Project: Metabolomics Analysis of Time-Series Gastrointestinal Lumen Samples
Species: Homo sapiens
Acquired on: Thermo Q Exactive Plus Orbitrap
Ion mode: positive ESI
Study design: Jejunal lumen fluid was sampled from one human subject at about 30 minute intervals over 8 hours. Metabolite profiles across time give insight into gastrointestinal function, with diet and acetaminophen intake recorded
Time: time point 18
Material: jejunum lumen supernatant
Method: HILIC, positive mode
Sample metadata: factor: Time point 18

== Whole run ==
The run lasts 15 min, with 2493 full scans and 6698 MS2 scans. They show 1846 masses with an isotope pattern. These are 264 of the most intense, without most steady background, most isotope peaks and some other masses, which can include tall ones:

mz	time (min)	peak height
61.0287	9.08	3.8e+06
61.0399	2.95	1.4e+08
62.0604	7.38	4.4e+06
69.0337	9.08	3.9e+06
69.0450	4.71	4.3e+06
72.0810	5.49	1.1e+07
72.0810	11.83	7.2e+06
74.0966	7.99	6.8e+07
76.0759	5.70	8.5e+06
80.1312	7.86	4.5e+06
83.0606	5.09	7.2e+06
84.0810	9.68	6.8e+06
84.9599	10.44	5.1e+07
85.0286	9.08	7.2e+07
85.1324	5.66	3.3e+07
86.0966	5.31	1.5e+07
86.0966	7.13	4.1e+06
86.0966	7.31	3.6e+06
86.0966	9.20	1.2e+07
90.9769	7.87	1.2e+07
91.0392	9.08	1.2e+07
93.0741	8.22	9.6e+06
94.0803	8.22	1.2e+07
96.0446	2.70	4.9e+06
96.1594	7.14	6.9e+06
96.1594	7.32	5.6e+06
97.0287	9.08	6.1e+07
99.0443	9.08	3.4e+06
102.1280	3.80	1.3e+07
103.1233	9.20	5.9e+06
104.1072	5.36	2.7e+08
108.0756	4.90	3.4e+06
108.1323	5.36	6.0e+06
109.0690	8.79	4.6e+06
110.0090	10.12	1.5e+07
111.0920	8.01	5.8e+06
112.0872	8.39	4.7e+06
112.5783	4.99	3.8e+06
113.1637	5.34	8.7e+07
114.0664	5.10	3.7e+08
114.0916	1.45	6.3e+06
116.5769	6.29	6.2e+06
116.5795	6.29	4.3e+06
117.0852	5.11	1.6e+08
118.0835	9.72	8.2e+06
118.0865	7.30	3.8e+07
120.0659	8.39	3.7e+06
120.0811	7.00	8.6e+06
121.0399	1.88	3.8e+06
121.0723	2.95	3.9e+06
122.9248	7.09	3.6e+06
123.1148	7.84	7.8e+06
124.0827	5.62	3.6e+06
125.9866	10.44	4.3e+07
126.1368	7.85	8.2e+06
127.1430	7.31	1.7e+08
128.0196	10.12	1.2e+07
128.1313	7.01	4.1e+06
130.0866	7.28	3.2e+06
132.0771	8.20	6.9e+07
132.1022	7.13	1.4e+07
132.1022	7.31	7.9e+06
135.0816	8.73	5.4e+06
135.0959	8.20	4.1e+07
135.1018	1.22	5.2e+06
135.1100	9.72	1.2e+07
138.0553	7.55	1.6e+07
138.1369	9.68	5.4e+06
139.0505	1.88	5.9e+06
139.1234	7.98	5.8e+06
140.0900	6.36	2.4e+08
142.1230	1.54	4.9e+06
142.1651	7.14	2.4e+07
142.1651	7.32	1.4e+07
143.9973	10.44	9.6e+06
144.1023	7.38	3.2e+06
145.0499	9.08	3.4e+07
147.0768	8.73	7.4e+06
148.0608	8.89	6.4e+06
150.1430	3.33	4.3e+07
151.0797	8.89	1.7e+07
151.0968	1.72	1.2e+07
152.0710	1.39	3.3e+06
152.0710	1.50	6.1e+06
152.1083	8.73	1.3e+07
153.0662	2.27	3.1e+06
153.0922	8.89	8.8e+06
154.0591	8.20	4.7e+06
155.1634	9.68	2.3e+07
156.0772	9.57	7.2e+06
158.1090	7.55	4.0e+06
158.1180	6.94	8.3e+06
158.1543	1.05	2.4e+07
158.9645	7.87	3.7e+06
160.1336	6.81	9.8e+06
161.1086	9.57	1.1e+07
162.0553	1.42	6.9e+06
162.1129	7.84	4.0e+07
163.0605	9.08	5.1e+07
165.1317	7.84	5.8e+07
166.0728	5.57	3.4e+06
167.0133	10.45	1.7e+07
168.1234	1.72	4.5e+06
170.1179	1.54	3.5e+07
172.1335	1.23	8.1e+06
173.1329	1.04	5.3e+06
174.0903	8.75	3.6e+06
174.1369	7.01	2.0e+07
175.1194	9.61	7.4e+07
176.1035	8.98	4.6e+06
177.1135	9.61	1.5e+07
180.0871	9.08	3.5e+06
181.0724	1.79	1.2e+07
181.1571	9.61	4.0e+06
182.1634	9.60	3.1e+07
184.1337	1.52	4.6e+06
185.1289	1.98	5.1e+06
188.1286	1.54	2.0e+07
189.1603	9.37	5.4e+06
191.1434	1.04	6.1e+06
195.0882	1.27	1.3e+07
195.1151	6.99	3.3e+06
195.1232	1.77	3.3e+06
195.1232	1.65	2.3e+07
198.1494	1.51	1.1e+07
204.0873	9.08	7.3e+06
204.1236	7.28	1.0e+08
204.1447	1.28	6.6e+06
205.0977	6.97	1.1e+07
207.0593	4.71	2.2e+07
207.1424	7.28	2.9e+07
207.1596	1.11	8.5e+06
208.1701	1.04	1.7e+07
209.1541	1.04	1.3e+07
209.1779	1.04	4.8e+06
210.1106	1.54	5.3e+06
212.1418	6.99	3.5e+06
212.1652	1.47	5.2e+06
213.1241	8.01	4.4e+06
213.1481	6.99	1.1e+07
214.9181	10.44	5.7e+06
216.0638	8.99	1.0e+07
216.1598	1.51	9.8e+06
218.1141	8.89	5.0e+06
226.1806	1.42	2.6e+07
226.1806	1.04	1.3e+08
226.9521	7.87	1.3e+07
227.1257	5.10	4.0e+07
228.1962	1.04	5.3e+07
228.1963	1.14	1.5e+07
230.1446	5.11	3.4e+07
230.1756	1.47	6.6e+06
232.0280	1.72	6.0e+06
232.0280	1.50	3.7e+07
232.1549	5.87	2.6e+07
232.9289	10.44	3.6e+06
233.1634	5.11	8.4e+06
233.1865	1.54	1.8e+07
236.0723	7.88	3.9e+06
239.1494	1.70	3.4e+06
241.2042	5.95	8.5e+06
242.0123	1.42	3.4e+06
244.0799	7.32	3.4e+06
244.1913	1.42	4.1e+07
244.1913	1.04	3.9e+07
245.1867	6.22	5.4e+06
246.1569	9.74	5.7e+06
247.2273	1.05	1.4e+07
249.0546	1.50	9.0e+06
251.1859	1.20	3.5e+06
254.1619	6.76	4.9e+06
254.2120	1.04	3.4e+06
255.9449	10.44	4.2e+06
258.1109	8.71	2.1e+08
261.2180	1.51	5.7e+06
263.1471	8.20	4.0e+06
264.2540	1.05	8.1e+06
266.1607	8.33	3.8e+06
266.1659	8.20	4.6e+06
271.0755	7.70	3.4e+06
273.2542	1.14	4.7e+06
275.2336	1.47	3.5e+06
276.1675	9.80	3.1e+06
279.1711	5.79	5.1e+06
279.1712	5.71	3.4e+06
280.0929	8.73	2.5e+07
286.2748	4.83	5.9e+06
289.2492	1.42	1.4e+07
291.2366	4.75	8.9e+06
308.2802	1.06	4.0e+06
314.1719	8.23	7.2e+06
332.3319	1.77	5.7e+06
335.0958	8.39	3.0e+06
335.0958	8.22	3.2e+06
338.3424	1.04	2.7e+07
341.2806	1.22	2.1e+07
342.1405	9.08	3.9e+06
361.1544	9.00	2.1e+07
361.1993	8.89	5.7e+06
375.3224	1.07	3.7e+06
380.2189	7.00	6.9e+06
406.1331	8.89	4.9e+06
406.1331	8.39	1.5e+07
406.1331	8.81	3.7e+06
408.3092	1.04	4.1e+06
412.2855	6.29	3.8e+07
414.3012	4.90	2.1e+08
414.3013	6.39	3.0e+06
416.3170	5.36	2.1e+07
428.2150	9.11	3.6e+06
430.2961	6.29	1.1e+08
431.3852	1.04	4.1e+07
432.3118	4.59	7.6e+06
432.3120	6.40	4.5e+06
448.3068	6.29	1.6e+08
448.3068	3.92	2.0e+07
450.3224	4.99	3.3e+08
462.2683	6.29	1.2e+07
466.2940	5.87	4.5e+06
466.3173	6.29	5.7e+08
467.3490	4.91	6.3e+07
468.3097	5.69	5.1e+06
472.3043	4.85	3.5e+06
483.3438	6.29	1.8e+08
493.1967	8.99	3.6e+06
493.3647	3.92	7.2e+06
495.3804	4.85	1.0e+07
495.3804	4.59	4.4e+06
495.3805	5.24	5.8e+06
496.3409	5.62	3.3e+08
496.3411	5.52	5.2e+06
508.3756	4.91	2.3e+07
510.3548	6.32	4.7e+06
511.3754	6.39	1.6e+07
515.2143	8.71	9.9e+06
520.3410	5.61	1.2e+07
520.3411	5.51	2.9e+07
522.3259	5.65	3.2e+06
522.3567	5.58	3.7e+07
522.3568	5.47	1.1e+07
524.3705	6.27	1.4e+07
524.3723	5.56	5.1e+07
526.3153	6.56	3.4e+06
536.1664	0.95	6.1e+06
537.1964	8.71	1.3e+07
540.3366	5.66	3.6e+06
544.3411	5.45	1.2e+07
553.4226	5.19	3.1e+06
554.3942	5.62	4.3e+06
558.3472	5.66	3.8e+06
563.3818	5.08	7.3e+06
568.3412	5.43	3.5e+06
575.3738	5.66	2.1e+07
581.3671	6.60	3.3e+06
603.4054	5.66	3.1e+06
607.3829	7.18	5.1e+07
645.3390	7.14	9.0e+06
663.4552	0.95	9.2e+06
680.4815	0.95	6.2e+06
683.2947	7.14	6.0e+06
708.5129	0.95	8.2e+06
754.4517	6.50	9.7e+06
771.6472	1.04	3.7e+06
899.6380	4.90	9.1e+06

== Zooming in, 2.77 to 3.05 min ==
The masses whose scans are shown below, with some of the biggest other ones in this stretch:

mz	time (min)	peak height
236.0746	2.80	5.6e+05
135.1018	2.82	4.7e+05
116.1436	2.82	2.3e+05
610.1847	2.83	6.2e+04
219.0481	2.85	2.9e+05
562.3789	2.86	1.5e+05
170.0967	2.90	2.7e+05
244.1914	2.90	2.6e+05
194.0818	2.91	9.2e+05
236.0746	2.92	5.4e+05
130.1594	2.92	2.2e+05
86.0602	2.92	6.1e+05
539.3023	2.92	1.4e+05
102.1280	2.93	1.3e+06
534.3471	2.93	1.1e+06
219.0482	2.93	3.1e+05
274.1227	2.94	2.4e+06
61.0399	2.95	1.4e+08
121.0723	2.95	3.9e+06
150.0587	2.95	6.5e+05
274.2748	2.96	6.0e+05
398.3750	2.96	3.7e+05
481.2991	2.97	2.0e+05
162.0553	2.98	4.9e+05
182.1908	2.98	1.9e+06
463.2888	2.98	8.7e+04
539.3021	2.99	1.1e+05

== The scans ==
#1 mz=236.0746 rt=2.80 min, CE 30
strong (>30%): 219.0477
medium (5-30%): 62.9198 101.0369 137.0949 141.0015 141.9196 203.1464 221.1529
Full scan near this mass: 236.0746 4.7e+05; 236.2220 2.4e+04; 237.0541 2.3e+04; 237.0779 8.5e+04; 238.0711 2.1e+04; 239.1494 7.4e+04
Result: Ion formula C12H14NO2S+; adduct and structure open.
Assigned peaks:
  141.0015 C6H5O2S+ (loss of C6H9N)
  219.0477 C12H11O2S+ (loss of NH3)

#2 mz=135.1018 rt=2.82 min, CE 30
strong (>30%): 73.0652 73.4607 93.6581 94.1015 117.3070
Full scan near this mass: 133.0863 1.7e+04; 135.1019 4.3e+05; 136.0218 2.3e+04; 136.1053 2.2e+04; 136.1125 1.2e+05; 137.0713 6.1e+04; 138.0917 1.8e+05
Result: Ion formula C6H15O3+; adduct and structure open. This scan alone may not settle the call. Some main peaks are unassigned, so the spectrum may be mixed.

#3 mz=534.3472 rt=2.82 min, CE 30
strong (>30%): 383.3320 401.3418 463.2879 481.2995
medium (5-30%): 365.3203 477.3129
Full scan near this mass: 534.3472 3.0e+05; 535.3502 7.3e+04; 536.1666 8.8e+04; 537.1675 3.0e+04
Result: Likely formula C27H48O7S ([M+NH4]+, ion C27H52NO7S+). Class: Steroids and steroid derivatives.
Assigned peaks:
  463.2879 C27H43O4S+
  481.2995 C27H45O5S+ (loss of 2 H2O + NH3)

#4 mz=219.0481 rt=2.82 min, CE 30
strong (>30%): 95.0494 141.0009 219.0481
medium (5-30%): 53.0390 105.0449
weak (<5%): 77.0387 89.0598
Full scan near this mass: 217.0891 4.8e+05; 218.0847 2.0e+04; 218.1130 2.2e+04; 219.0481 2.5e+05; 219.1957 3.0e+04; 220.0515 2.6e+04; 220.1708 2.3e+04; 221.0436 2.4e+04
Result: Likely formula C12H10O2S ([M+H]+, ion C12H11O2S+). Class: Benzene and substituted derivatives.
Ranked candidates for C12H10O2S [M+H]+:
  Diphenylsulfone, O=S(=O)(c1ccccc1)c1ccccc1 (0.45)
  not listed (0.55)
Assigned peaks:
  53.0390 C4H5+
  77.0387 C6H5+
  95.0494 C6H7O+
  141.0009 C6H5O2S+ (loss of C6H6)
  219.0481 C12H11O2S+ (precursor)

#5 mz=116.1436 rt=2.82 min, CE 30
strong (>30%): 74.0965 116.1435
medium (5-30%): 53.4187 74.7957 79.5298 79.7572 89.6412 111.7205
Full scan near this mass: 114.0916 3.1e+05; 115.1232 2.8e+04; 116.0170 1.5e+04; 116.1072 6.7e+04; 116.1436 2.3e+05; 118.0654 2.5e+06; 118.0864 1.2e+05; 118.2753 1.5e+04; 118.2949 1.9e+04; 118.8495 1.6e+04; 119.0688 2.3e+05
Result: Likely formula C7H17N ([M+H]+, ion C7H18N+). Class: Organonitrogen compounds. This scan alone may not settle the call.
Ranked candidates for C7H17N [M+H]+:
  CCCN(CC)CC (0.22)
  N-methyl-N-propan-2-ylpropan-2-amine, CC(C)N(C)C(C)C (0.04)
  not listed (0.74)
Assigned peaks:
  74.0965 C4H12N+ (loss of C3H6)
  116.1435 C7H18N+ (precursor)

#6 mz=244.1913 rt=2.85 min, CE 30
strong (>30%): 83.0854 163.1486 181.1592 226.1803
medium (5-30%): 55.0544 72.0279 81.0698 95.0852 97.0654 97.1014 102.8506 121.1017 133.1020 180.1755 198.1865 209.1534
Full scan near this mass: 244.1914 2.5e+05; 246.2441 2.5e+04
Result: Ion formula C13H26NO3+; adduct and structure open. Class: Fatty Acyls.
Assigned peaks:
  55.0544 C4H7+
  81.0698 C6H9+
  83.0854 C6H11+
  95.0852 C7H11+
  97.0654 C6H9O+
  97.1014 C7H13+
  121.1017 C9H13+
  133.1020 C10H13+
  163.1486 C12H19+
  180.1755 C12H22N+ (loss of CH2O2 + H2O)
  181.1592 C12H21O+ (loss of CH5NO2)
  198.1865 C12H24NO+ (loss of CH2O2)
  209.1534 C13H21O2+ (loss of H2O + NH3)
  226.1803 C13H24NO2+ (loss of H2O)

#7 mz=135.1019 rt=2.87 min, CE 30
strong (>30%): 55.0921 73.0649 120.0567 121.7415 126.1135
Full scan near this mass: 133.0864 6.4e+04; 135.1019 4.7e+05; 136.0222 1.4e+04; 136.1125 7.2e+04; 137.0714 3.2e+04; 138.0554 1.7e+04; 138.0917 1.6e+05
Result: Likely formula C6H14O3 ([M+H]+, ion C6H15O3+). Some main peaks are unassigned, so the spectrum may be mixed.

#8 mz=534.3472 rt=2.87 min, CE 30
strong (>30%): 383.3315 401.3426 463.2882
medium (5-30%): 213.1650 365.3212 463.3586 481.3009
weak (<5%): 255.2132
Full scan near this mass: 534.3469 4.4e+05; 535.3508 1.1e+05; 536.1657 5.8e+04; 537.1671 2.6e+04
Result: Likely formula C27H48O7S ([M+NH4]+, ion C27H52NO7S+). Class: Steroids and steroid derivatives.
Assigned peaks:
  213.1650 C16H21+
  463.2882 C27H43O4S+
  481.3009 C27H45O5S+ (loss of 2 H2O + NH3)

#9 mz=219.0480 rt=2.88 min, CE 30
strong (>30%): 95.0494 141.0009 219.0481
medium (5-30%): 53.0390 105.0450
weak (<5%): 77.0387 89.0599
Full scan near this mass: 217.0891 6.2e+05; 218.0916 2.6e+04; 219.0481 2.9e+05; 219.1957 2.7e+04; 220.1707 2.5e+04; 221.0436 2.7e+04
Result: Ion formula C12H11O2S+; adduct and structure open. Class: Benzene and substituted derivatives.
Assigned peaks:
  53.0390 C4H5+
  77.0387 C6H5+
  95.0494 C6H7O+
  141.0009 C6H5O2S+ (loss of C6H6)
  219.0481 C12H11O2S+ (precursor)

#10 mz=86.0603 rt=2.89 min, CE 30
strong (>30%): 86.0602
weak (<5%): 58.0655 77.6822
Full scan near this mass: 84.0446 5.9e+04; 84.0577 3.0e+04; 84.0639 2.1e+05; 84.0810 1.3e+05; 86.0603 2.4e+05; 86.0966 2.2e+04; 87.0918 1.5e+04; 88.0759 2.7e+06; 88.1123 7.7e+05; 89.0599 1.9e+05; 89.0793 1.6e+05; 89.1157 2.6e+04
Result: Ion formula C4H8NO+; adduct and structure open. Possibly formed in the source.
Assigned peaks:
  58.0655 C3H8N+ (loss of CO)
  86.0602 C4H8NO+ (precursor)

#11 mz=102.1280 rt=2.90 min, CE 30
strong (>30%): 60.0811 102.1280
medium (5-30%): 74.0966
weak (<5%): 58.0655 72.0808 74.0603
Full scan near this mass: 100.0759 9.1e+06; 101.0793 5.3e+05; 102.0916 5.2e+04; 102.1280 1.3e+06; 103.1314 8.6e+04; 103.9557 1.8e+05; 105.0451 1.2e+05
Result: Ion formula C6H16N+; adduct and structure open. Class: Organonitrogen compounds.
Assigned peaks:
  58.0655 C3H8N+ (loss of C3H8)
  60.0811 C3H10N+ (loss of C3H6)
  72.0808 C4H10N+ (loss of C2H6)
  74.0966 C4H12N+ (loss of C2H4)
  102.1280 C6H16N+ (precursor)

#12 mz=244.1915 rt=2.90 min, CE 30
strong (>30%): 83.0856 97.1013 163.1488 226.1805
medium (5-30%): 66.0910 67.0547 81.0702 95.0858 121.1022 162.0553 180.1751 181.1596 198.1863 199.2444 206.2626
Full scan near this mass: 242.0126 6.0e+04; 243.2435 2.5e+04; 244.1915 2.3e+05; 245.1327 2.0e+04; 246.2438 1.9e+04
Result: Likely formula C13H25NO3 ([M+H]+, ion C13H26NO3+). Class: Fatty Acyls.
Ranked candidates for C13H25NO3 [M+H]+:
  12-formamidododecanoic acid, O=CNCCCCCCCCCCCC(=O)O (0.16)
  N-Undecanoylglycine, CCCCCCCCCCC(=O)NCC(=O)O (0.09)
  13-amino-13-oxotridecanoic acid, NC(=O)CCCCCCCCCCCC(=O)O (in silico) (0.03)
  not listed (0.72)
Assigned peaks:
  67.0547 C5H7+
  81.0702 C6H9+
  83.0856 C6H11+
  95.0858 C7H11+
  97.1013 C7H13+
  121.1022 C9H13+
  163.1488 C12H19+
  180.1751 C12H22N+ (loss of CH2O2 + H2O)
  181.1596 C12H21O+ (loss of CH5NO2)
  198.1863 C12H24NO+ (loss of CH2O2)
  226.1805 C13H24NO2+ (loss of H2O)

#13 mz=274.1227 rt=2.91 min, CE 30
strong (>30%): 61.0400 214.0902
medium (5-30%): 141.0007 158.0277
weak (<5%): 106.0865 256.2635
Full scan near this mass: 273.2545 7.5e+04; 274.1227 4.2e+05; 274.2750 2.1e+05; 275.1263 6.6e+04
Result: C11H20N3O3S+ fits the precursor's mass; [M+H]+ of C11H19N3O3S. Structure not assigned.
Assigned peaks:
  106.0865 C4H12NO2+
  141.0007 C6H5O2S+
  158.0277 C6H8NO2S+
  214.0902 C10H16NO2S+ (loss of CH4N2O)

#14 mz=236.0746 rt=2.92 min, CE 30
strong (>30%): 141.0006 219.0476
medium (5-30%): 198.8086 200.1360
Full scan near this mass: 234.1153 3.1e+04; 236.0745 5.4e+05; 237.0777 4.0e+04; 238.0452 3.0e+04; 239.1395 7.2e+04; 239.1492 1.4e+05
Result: Ion formula C12H14NO2S+; adduct and structure open.
Assigned peaks:
  141.0006 C6H5O2S+ (loss of C6H9N)
  219.0476 C12H11O2S+ (loss of NH3)

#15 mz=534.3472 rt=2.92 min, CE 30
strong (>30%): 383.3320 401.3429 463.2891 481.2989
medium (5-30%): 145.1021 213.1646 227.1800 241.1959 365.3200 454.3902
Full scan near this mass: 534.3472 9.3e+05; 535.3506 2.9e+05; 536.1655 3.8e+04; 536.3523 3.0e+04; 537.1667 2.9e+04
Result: Likely formula C27H48O7S ([M+NH4]+, ion C27H52NO7S+). Class: Steroids and steroid derivatives.
Ranked candidates for C27H48O7S [M+NH4]+:
  CC(CCCC(C)C1CCC2C3C(O)CC4CC(O)CCC4(C)C3CC(O)C12C)COS(=O)(=O)O (in silico) (0.13)
  not listed (0.87)
Assigned peaks:
  145.1021 C11H13+
  213.1646 C16H21+
  227.1800 C17H23+
  241.1959 C18H25+
  454.3902 C27H52NO4+ (loss of SO3)
  463.2891 C27H43O4S+
  481.2989 C27H45O5S+ (loss of 2 H2O + NH3)

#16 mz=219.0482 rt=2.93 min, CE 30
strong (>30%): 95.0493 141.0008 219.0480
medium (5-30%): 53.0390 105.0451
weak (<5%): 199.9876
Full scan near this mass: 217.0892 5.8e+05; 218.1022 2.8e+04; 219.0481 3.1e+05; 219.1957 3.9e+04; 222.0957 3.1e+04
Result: Likely formula C12H10O2S ([M+H]+, ion C12H11O2S+). Class: Benzene and substituted derivatives.
Ranked candidates for C12H10O2S [M+H]+:
  Diphenylsulfone, O=S(=O)(c1ccccc1)c1ccccc1 (0.45)
  not listed (0.55)
Assigned peaks:
  53.0390 C4H5+
  95.0493 C6H7O+
  141.0008 C6H5O2S+ (loss of C6H6)
  219.0480 C12H11O2S+ (precursor)

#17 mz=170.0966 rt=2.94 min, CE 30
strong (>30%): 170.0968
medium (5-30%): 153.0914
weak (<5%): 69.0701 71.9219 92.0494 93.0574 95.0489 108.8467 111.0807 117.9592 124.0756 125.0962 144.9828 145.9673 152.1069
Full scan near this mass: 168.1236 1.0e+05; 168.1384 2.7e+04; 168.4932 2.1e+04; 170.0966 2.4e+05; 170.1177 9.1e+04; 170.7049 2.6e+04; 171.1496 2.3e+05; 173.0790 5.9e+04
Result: Ion formula C12H12N+; adduct and structure open.

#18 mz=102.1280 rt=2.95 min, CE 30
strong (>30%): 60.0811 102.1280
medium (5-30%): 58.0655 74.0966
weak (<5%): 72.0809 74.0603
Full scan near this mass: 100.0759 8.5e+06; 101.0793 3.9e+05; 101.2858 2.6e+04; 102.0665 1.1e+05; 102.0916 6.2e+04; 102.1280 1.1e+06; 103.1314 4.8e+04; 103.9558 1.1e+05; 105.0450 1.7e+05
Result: Ion formula C6H16N+; adduct and structure open. Class: Organonitrogen compounds.
Assigned peaks:
  58.0655 C3H8N+ (loss of C3H8)
  60.0811 C3H10N+ (loss of C3H6)
  72.0809 C4H10N+ (loss of C2H6)
  74.0966 C4H12N+ (loss of C2H4)
  102.1280 C6H16N+ (precursor)

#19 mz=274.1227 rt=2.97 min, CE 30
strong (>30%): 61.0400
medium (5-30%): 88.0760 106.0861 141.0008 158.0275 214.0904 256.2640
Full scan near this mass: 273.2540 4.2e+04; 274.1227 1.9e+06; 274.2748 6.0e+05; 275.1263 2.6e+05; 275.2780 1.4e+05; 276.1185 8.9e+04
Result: C11H20N3O3S+ fits the precursor's mass; [M+H]+ of C11H19N3O3S. Structure not assigned.
Assigned peaks:
  88.0760 C4H10NO+
  106.0861 C4H12NO2+
  141.0008 C6H5O2S+
  158.0275 C6H8NO2S+
  214.0904 C10H16NO2S+ (loss of CH4N2O)

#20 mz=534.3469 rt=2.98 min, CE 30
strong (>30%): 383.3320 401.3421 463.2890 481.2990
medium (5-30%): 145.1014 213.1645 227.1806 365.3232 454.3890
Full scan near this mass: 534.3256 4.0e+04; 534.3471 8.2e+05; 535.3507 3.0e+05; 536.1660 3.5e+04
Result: Likely formula C27H48O7S ([M+NH4]+, ion C27H52NO7S+).

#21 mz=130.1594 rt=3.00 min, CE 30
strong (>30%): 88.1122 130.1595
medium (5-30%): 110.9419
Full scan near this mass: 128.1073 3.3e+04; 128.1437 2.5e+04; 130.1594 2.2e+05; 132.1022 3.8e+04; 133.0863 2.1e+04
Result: Ion formula C8H20N+; adduct and structure open. Class: Organonitrogen compounds. This scan alone may not settle the call.
Assigned peaks:
  88.1122 C5H14N+ (loss of C3H6)
  130.1595 C8H20N+ (precursor)

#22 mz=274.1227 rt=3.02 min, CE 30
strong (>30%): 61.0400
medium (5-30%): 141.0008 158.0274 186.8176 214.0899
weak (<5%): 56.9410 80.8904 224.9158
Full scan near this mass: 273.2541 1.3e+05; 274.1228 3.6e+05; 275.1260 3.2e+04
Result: Ranked ion formulas (unconfirmed): C11H20N3O3S+, score 0.90. The first would be C11H19N3O3S as [M+H]+. Under C11H20N3O3S+: peaks explained: 214.0899 C10H16NO2S+, 158.0274 C6H8NO2S+, 141.0008 C6H5O2S+.

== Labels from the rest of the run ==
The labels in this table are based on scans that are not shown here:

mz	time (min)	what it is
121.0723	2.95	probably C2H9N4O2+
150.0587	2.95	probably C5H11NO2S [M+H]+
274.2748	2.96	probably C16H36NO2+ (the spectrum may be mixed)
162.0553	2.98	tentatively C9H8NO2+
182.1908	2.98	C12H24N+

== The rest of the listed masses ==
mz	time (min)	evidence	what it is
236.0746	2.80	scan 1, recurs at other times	C12H14NO2S+ (perhaps background, or a peak's tail)
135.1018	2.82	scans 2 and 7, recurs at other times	probably C6H14O3 [M+H]+ (the spectrum may be mixed) (perhaps background, or a peak's tail)
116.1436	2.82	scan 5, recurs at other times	probably C7H17N [M+H]+ (perhaps background, or a peak's tail)
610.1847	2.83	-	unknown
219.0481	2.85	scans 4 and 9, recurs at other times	probably C12H10O2S [M+H]+ (perhaps background, or a peak's tail)
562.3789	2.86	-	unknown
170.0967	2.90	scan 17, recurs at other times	probably C12H12N+ (perhaps background, or a peak's tail)
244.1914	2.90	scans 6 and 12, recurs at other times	probably C13H25NO3 [M+H]+ (perhaps background, or a peak's tail)
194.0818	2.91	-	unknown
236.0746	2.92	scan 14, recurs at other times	C12H14NO2S+ (perhaps background, or a peak's tail)
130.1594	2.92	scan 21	probably C8H20N+
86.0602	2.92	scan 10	probably C4H8NO+
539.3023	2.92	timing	probably [M+Na]+ of the molecule that gives 534.3471 (C27H48O7S)
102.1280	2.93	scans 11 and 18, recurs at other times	C6H16N+ (perhaps background, or a peak's tail)
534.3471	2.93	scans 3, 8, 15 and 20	probably C27H48O7S [M+NH4]+
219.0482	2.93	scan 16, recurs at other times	probably C12H10O2S [M+H]+ (perhaps background, or a peak's tail)
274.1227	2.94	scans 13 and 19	probably C11H19N3O3S [M+H]+
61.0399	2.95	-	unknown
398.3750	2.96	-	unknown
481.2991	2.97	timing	probably [M+H-2H2O]+ of the molecule that gives 534.3471 (C27H48O7S)
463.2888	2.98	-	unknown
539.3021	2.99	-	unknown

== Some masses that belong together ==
- At 2.93 min, 3 masses probably come from one molecule, C27H48O7S: 534.3471 [M+NH4]+, 539.3023 [M+Na]+ and 481.2991 [M+H-2H2O]+.